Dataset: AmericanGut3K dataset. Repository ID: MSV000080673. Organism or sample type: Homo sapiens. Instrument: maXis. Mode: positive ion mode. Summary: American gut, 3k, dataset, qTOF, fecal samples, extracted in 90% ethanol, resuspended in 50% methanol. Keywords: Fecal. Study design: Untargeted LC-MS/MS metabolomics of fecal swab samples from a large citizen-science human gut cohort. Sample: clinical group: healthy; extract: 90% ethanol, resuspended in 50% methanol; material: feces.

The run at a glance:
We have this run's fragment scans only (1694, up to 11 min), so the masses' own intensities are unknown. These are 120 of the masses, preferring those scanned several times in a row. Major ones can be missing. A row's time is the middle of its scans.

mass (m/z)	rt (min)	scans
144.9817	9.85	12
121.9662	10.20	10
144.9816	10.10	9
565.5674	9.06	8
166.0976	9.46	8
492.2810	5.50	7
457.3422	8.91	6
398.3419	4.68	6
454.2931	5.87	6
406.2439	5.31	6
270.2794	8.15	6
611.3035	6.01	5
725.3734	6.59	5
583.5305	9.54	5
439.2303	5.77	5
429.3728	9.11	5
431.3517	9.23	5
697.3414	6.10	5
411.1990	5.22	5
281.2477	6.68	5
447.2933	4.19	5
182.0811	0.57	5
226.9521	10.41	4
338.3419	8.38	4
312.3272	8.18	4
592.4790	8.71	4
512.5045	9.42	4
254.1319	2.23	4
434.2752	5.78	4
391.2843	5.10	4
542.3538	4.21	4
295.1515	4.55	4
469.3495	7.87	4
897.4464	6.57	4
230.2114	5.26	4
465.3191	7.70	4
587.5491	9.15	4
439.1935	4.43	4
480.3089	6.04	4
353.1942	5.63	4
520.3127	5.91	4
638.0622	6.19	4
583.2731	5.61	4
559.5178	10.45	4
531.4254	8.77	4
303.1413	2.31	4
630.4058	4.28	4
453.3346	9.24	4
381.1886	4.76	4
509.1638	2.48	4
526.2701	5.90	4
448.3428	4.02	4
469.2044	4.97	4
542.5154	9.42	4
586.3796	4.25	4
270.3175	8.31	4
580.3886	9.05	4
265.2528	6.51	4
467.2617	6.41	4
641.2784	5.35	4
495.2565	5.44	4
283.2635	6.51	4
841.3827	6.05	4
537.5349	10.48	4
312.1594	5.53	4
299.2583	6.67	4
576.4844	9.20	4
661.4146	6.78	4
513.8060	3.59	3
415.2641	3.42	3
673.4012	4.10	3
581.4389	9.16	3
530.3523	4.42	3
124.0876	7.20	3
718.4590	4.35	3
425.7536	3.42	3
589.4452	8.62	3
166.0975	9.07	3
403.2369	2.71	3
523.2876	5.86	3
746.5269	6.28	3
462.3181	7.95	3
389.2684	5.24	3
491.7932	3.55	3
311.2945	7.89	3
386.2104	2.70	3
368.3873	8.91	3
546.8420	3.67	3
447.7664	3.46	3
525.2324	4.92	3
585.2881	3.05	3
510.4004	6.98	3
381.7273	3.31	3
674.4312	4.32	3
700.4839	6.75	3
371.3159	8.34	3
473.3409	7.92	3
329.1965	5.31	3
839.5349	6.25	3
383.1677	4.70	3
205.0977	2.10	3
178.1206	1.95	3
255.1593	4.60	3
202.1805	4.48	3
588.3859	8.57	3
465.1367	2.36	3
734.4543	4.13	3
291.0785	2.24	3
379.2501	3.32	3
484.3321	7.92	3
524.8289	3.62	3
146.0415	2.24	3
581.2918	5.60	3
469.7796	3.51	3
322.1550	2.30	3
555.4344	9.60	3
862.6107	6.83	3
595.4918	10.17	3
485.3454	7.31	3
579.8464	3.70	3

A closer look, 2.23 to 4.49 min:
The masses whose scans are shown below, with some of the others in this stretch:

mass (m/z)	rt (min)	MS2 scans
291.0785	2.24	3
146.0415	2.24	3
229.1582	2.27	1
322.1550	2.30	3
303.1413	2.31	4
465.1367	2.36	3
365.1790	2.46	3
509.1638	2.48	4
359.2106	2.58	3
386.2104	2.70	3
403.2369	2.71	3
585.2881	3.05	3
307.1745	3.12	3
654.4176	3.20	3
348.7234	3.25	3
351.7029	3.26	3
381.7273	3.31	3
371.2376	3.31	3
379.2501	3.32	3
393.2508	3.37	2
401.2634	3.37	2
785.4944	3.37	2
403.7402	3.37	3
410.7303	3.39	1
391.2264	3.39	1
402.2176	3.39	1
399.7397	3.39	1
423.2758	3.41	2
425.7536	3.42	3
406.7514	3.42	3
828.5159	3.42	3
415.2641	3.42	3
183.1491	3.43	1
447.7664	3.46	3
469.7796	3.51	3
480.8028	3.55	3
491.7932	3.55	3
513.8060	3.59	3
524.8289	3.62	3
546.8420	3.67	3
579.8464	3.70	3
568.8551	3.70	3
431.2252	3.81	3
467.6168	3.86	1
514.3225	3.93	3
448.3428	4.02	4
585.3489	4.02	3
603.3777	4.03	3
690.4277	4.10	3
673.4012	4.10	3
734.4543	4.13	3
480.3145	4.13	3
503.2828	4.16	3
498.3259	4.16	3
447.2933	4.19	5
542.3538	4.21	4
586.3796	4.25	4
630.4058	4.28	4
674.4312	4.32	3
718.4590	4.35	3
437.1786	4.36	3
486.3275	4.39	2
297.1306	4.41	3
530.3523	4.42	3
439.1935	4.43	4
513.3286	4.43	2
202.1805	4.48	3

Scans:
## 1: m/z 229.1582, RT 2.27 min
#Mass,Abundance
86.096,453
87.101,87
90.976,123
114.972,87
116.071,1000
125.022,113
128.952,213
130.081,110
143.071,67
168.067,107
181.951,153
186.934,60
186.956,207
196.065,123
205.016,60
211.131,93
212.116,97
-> Unassigned.

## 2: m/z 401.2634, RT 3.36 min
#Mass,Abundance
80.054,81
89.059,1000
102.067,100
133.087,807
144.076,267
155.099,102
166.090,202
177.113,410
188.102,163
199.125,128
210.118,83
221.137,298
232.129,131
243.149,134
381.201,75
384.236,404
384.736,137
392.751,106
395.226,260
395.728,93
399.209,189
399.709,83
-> Tentative composition C20H37N2O6+. A better scan would help confirm this. Confidence 0.74.
Fragment ions: 384.236 C20H34NO6+ loss of NH3; 221.137 C10H21O5+ loss of C10H16N2O; 89.059 C4H9O2+

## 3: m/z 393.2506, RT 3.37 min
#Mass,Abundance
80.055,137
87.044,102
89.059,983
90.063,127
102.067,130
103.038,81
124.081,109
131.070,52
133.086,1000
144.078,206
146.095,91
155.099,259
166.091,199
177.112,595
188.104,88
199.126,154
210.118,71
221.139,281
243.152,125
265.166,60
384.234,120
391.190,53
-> By mass alone: 103.038 C4H7O3+, 89.059 C4H9O2+, 87.044 C4H7O2+. Possible markers: 89.059 (polyethylene glycol unit).

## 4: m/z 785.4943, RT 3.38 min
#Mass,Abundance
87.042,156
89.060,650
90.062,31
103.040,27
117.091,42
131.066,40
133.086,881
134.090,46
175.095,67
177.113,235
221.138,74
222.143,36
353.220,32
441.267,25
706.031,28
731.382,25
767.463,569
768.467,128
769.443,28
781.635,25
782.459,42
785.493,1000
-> Tentative composition C34H74NO18+. The selected precursor is its M+1 isotope peak. Confidence 0.71.

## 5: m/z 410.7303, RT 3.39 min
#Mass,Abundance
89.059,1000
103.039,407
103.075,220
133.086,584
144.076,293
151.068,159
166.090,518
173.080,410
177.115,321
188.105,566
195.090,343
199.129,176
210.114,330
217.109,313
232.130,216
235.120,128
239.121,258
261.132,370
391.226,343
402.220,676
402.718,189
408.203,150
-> By mass alone: 144.076 C5H10N3O2+, 103.075 C5H11O2+, 103.039 C4H7O3+, 89.059 C4H9O2+. Possible markers: 89.059 (polyethylene glycol unit).

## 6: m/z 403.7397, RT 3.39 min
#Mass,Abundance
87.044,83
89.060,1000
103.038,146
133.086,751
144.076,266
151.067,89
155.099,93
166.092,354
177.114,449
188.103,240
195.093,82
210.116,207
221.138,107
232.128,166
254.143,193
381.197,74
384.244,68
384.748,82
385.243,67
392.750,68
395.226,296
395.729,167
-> By mass alone: 89.060 C4H9O2+, 87.044 C4H7O2+. Possible markers: 89.060 (polyethylene glycol unit).

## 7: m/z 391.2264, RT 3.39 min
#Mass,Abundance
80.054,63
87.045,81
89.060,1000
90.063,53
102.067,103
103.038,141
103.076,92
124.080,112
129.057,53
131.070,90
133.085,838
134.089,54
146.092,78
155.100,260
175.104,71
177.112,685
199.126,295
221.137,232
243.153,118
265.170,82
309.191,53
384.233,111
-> Probably not a sample metabolite as such: magnesium adduct ion, MgC14H36N2O7Na+. Confidence 0.58.

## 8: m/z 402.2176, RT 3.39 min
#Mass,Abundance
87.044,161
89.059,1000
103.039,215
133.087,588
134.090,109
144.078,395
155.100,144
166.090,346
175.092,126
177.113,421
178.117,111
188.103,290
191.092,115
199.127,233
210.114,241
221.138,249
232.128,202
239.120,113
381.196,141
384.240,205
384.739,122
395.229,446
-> Probably not a sample metabolite as such: magnesium adduct ion, MgC12H34N4O9+. Confidence 0.68.

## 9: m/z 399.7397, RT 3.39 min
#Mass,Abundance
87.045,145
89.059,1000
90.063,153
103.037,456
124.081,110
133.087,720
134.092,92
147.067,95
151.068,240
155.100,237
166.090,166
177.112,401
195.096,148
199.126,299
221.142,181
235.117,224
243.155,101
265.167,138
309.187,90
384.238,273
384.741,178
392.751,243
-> By mass alone: 89.059 C4H9O2+. Possible markers: 89.059 (polyethylene glycol unit).

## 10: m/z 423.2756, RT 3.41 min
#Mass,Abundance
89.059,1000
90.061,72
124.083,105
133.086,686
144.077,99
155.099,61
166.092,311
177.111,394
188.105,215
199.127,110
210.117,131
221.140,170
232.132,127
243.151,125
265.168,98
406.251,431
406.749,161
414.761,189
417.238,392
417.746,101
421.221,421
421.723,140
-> By mass alone: 89.059 C4H9O2+. Possible markers: 89.059 (polyethylene glycol unit).

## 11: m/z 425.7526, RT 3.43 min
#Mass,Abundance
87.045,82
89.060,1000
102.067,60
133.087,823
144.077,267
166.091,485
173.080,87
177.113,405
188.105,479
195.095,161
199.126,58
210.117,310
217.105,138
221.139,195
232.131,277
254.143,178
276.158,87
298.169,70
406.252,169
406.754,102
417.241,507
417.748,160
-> By mass alone: 89.060 C4H9O2+. Possible markers: 89.060 (polyethylene glycol unit).

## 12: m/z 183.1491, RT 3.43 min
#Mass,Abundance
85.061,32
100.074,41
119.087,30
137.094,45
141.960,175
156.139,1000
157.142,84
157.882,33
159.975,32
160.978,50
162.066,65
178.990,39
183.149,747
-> Likely formula C10H18N2O ([M+H]+, ion C10H19N2O+). A better scan would help confirm this. Confidence 0.91.
Fragment ions: 183.149 C10H19N2O+ (precursor); 156.139 C9H18NO+ loss of HCN

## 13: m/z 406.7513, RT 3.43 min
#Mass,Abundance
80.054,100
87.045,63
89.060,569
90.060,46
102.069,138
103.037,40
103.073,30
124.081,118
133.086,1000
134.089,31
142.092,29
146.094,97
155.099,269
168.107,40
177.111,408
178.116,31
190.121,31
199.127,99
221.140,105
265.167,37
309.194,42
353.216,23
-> By mass alone: 89.060 C4H9O2+, 87.045 C4H7O2+. Possible markers: 89.060 (polyethylene glycol unit).

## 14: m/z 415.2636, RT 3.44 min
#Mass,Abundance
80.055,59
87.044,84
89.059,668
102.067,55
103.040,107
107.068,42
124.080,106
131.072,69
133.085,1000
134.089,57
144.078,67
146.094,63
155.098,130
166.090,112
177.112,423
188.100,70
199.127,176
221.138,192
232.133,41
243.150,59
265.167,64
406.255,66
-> By mass alone: 89.059 C4H9O2+, 87.044 C4H7O2+. Possible markers: 89.059 (polyethylene glycol unit).

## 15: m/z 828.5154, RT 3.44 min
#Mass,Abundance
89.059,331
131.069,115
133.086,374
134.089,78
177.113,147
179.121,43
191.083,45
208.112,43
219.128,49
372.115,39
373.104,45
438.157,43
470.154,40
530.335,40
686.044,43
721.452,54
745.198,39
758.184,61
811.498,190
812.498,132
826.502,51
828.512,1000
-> [M+NH4]+ of C36H74O19, probably OCCOCCOCCOCCOCCOCCOCCOCCOCCOCCOCCOCCOCCOCCOCCOCCOCCOCCO.

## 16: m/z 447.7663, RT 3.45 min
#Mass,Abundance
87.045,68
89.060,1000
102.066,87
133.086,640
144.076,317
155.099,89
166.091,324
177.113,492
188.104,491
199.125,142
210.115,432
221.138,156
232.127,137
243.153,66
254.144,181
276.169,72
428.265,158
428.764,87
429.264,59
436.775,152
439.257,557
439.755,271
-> By mass alone: 89.060 C4H9O2+, 87.045 C4H7O2+. Possible markers: 89.060 (polyethylene glycol unit).

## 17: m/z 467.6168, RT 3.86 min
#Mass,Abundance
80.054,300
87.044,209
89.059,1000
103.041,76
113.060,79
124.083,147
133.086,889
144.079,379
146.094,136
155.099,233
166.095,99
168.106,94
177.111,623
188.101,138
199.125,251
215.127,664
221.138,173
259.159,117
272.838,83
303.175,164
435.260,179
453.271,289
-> By mass alone: 113.060 C6H9O2+, 89.059 C4H9O2+, 87.044 C4H7O2+. Possible markers: 89.059 (polyethylene glycol unit).

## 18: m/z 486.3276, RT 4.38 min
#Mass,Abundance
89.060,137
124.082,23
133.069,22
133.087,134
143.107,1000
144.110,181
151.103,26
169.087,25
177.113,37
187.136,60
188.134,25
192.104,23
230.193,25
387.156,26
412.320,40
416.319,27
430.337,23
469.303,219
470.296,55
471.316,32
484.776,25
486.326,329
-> Tentative composition C22H48NO10+. This ion alone may not settle the call. Confidence 0.68.
Fragment ions: 486.326 C22H48NO10+ (precursor); 470.296 C21H44NO10+ loss of CH4; 143.107 C8H15O2+; 89.060 C4H9O2+

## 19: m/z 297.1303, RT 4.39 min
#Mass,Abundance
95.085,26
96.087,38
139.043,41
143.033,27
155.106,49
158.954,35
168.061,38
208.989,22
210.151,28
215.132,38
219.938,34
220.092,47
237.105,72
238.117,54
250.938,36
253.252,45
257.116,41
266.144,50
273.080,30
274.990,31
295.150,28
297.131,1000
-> Composition C13H22NaO6+; not identified further. A better scan would help confirm this.

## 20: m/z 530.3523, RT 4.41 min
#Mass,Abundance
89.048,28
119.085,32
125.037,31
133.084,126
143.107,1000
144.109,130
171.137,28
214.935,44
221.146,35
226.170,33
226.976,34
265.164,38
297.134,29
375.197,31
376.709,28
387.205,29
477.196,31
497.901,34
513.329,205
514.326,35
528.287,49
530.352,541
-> Likely formula C24H48O11 ([M+NH4]+, ion C24H52NO11+). Confidence 0.90. Class: Fatty Acyls. A better scan would help confirm this.
Fragment ions: 530.352 C24H52NO11+ (precursor); 513.329 C24H49O11+ loss of NH3; 143.107 C8H15O2+
Chance of each structure for C24H48O11 [M+NH4]+: CCCCCC(=O)OCCOCCOCCOCCOCCOCCOCCOCCOCCO: 35%; CCC(C)CC(=O)OCCOCCOCCOCCOCCOCCOCCOCCOCCO (in silico): 5%; something else: 60%

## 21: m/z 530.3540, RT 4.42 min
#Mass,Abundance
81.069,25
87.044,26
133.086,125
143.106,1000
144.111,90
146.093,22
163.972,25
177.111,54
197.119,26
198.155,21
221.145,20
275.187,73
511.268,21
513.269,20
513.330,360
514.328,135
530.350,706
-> Likely formula C24H48O11 ([M+NH4]+, ion C24H52NO11+). Confidence 0.90. Class: Fatty Acyls. A better scan would help confirm this.
Fragment ions: 530.350 C24H52NO11+ (precursor); 177.111 C8H17O4+; 143.106 C8H15O2+
Chance of each structure for C24H48O11 [M+NH4]+: CCCCCC(=O)OCCOCCOCCOCCOCCOCCOCCOCCOCCO: 35%; CCC(C)CC(=O)OCCOCCOCCOCCOCCOCCOCCOCCOCCO (in silico): 5%; something else: 60%

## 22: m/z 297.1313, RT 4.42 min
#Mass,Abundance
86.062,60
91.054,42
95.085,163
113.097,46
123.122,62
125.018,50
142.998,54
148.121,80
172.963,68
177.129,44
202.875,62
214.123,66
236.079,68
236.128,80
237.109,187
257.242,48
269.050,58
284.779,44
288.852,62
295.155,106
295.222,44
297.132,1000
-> Composition C13H22NaO6+; not identified further. A better scan would help confirm this.

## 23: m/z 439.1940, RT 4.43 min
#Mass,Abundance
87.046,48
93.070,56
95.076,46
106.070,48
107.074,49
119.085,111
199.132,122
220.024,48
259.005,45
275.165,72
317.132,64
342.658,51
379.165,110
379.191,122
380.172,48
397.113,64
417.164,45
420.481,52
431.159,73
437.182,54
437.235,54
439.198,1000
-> By mass alone: 119.085 C9H11+, 93.070 C7H9+.

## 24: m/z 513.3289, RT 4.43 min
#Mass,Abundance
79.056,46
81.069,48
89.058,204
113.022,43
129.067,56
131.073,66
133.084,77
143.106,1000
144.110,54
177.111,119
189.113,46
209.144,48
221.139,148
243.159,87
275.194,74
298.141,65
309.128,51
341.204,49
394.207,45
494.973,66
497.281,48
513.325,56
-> Elutes with scan 20, and the two masses fit one molecule, C24H48O11, as [M+NH4]+ there and [M+H]+ here. [M+H]+ of C24H48O11; best candidate, uncertain: CCCCCC(=O)OCCOCCOCCOCCOCCOCCOCCOCCOCCO. A better scan would help confirm this. Confidence 0.58.
Fragment ions: 513.325 C24H49O11+ (precursor); 243.159 C13H23O4+; 221.139 C10H21O5+; 177.111 C8H17O4+; 143.106 C8H15O2+; 113.022 C5H5O3+; 81.069 C6H9+
Chance of each structure for C24H48O11 [M+H]+: CCCCCC(=O)OCCOCCOCCOCCOCCOCCOCCOCCOCCO: 58%; something else: 42%

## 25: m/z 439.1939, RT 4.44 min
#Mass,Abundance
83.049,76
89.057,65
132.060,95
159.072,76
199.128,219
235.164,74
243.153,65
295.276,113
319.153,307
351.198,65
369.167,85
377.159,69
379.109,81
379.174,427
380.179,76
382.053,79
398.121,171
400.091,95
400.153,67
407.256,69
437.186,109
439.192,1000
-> Tentative composition C20H32NaO9+. A better scan would help confirm this.

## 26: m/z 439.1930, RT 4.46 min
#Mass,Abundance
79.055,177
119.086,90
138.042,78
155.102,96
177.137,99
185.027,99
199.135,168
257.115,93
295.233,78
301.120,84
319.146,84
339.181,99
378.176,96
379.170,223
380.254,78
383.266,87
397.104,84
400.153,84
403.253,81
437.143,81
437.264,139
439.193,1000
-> Tentative composition C20H32NaO9+. A better scan would help confirm this.

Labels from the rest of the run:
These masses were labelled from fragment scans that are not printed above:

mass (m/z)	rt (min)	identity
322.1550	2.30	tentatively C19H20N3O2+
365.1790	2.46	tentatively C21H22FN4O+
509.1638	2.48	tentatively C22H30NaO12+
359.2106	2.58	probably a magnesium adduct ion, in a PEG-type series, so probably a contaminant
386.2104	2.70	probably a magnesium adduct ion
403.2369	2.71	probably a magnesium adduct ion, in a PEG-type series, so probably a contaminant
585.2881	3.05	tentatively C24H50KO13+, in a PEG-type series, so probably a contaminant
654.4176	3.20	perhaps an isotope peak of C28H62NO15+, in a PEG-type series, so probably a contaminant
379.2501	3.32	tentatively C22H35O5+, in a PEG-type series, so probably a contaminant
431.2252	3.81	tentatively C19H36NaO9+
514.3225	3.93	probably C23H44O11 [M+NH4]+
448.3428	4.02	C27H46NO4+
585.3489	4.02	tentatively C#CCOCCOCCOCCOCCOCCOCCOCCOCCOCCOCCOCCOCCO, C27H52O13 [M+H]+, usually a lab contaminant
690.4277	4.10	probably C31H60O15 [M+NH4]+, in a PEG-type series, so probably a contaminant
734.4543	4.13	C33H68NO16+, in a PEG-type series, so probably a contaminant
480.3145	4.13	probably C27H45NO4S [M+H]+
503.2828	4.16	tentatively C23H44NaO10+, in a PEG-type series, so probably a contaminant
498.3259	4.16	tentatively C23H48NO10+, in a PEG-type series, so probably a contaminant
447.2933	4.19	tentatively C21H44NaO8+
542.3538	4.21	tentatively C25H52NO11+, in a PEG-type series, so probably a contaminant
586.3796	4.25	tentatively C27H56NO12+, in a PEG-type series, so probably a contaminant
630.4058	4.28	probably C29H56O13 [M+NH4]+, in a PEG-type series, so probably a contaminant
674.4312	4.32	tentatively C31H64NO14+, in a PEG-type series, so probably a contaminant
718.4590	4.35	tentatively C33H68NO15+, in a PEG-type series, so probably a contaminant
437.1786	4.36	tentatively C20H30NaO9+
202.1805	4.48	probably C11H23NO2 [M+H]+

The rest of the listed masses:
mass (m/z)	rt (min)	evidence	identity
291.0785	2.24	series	likely an ethoxylated polymer, one of a series 44.026 Da apart in neutral mass
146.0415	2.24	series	likely an ethoxylated polymer, one of a series 44.026 Da apart in neutral mass
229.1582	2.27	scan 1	unknown
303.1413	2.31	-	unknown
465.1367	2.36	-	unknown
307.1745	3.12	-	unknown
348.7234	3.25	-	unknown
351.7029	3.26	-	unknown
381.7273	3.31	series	likely an ethoxylated polymer, one of a series 44.026 Da apart in neutral mass
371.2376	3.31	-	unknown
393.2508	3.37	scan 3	unknown
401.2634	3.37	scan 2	tentatively C20H37N2O6+
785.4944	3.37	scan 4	perhaps an isotope peak of C34H74NO18+
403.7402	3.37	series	likely an ethoxylated polymer, one of a series 44.026 Da apart in neutral mass
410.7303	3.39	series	likely an ethoxylated polymer, one of a series 44.026 Da apart in neutral mass
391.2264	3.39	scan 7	probably a magnesium adduct ion, in a PEG-type series, so probably a contaminant
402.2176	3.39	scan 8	probably a magnesium adduct ion
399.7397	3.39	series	likely an ethoxylated polymer, one of a series 44.026 Da apart in neutral mass
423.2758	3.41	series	likely an ethoxylated polymer, one of a series 44.026 Da apart in neutral mass
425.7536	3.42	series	likely an ethoxylated polymer, one of a series 44.026 Da apart in neutral mass
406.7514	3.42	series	likely an ethoxylated polymer, one of a series 44.026 Da apart in neutral mass
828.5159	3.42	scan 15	likely OCCOCCOCCOCCOCCOCCOCCOCCOCCOCCOCCOCCOCCOCCOCCOCCOCCOCCO, C36H74O19 [M+NH4]+, usually a lab contaminant
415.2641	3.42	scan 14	unknown
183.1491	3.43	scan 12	probably C10H18N2O [M+H]+
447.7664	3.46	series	likely an ethoxylated polymer, one of a series 44.026 Da apart in neutral mass
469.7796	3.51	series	likely an ethoxylated polymer, one of a series 44.026 Da apart in neutral mass
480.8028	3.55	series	likely an ethoxylated polymer, one of a series 44.026 Da apart in neutral mass
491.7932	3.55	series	likely an ethoxylated polymer, one of a series 44.026 Da apart in neutral mass
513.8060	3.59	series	likely an ethoxylated polymer, one of a series 44.026 Da apart in neutral mass
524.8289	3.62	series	likely an ethoxylated polymer, one of a series 44.026 Da apart in neutral mass
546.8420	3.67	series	likely an ethoxylated polymer, one of a series 44.026 Da apart in neutral mass
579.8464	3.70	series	likely an ethoxylated polymer, one of a series 44.026 Da apart in neutral mass
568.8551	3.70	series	likely an ethoxylated polymer, one of a series 44.026 Da apart in neutral mass
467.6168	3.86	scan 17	unknown
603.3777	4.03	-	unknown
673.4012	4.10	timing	probably [M+H]+ of the molecule that gives 690.4277 (C31H60O15), in a PEG-type series, so probably a contaminant
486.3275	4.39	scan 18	tentatively C22H48NO10+
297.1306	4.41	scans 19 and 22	probably C13H22NaO6+
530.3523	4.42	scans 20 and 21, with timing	probably [M+NH4]+ of the molecule that gives 513.3286 (tentatively CCCCCC(=O)OCCOCCOCCOCCOCCOCCOCCOCCOCCO), usually a lab contaminant
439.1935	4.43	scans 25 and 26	tentatively C20H32NaO9+
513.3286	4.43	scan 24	tentatively CCCCCC(=O)OCCOCCOCCOCCOCCOCCOCCOCCOCCO, C24H48O11 [M+H]+, usually a lab contaminant

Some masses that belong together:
- At 4.10 min, 2 masses probably come from one molecule, C31H60O15, in a PEG-type series, so probably a contaminant: 690.4277 [M+NH4]+ and 673.4012 [M+H]+.
- At 4.43 min, 2 masses probably come from one molecule, tentatively CCCCCC(=O)OCCOCCOCCOCCOCCOCCOCCOCCOCCO (C24H48O11), usually a lab contaminant: 513.3286 [M+H]+ and 530.3523 [M+NH4]+.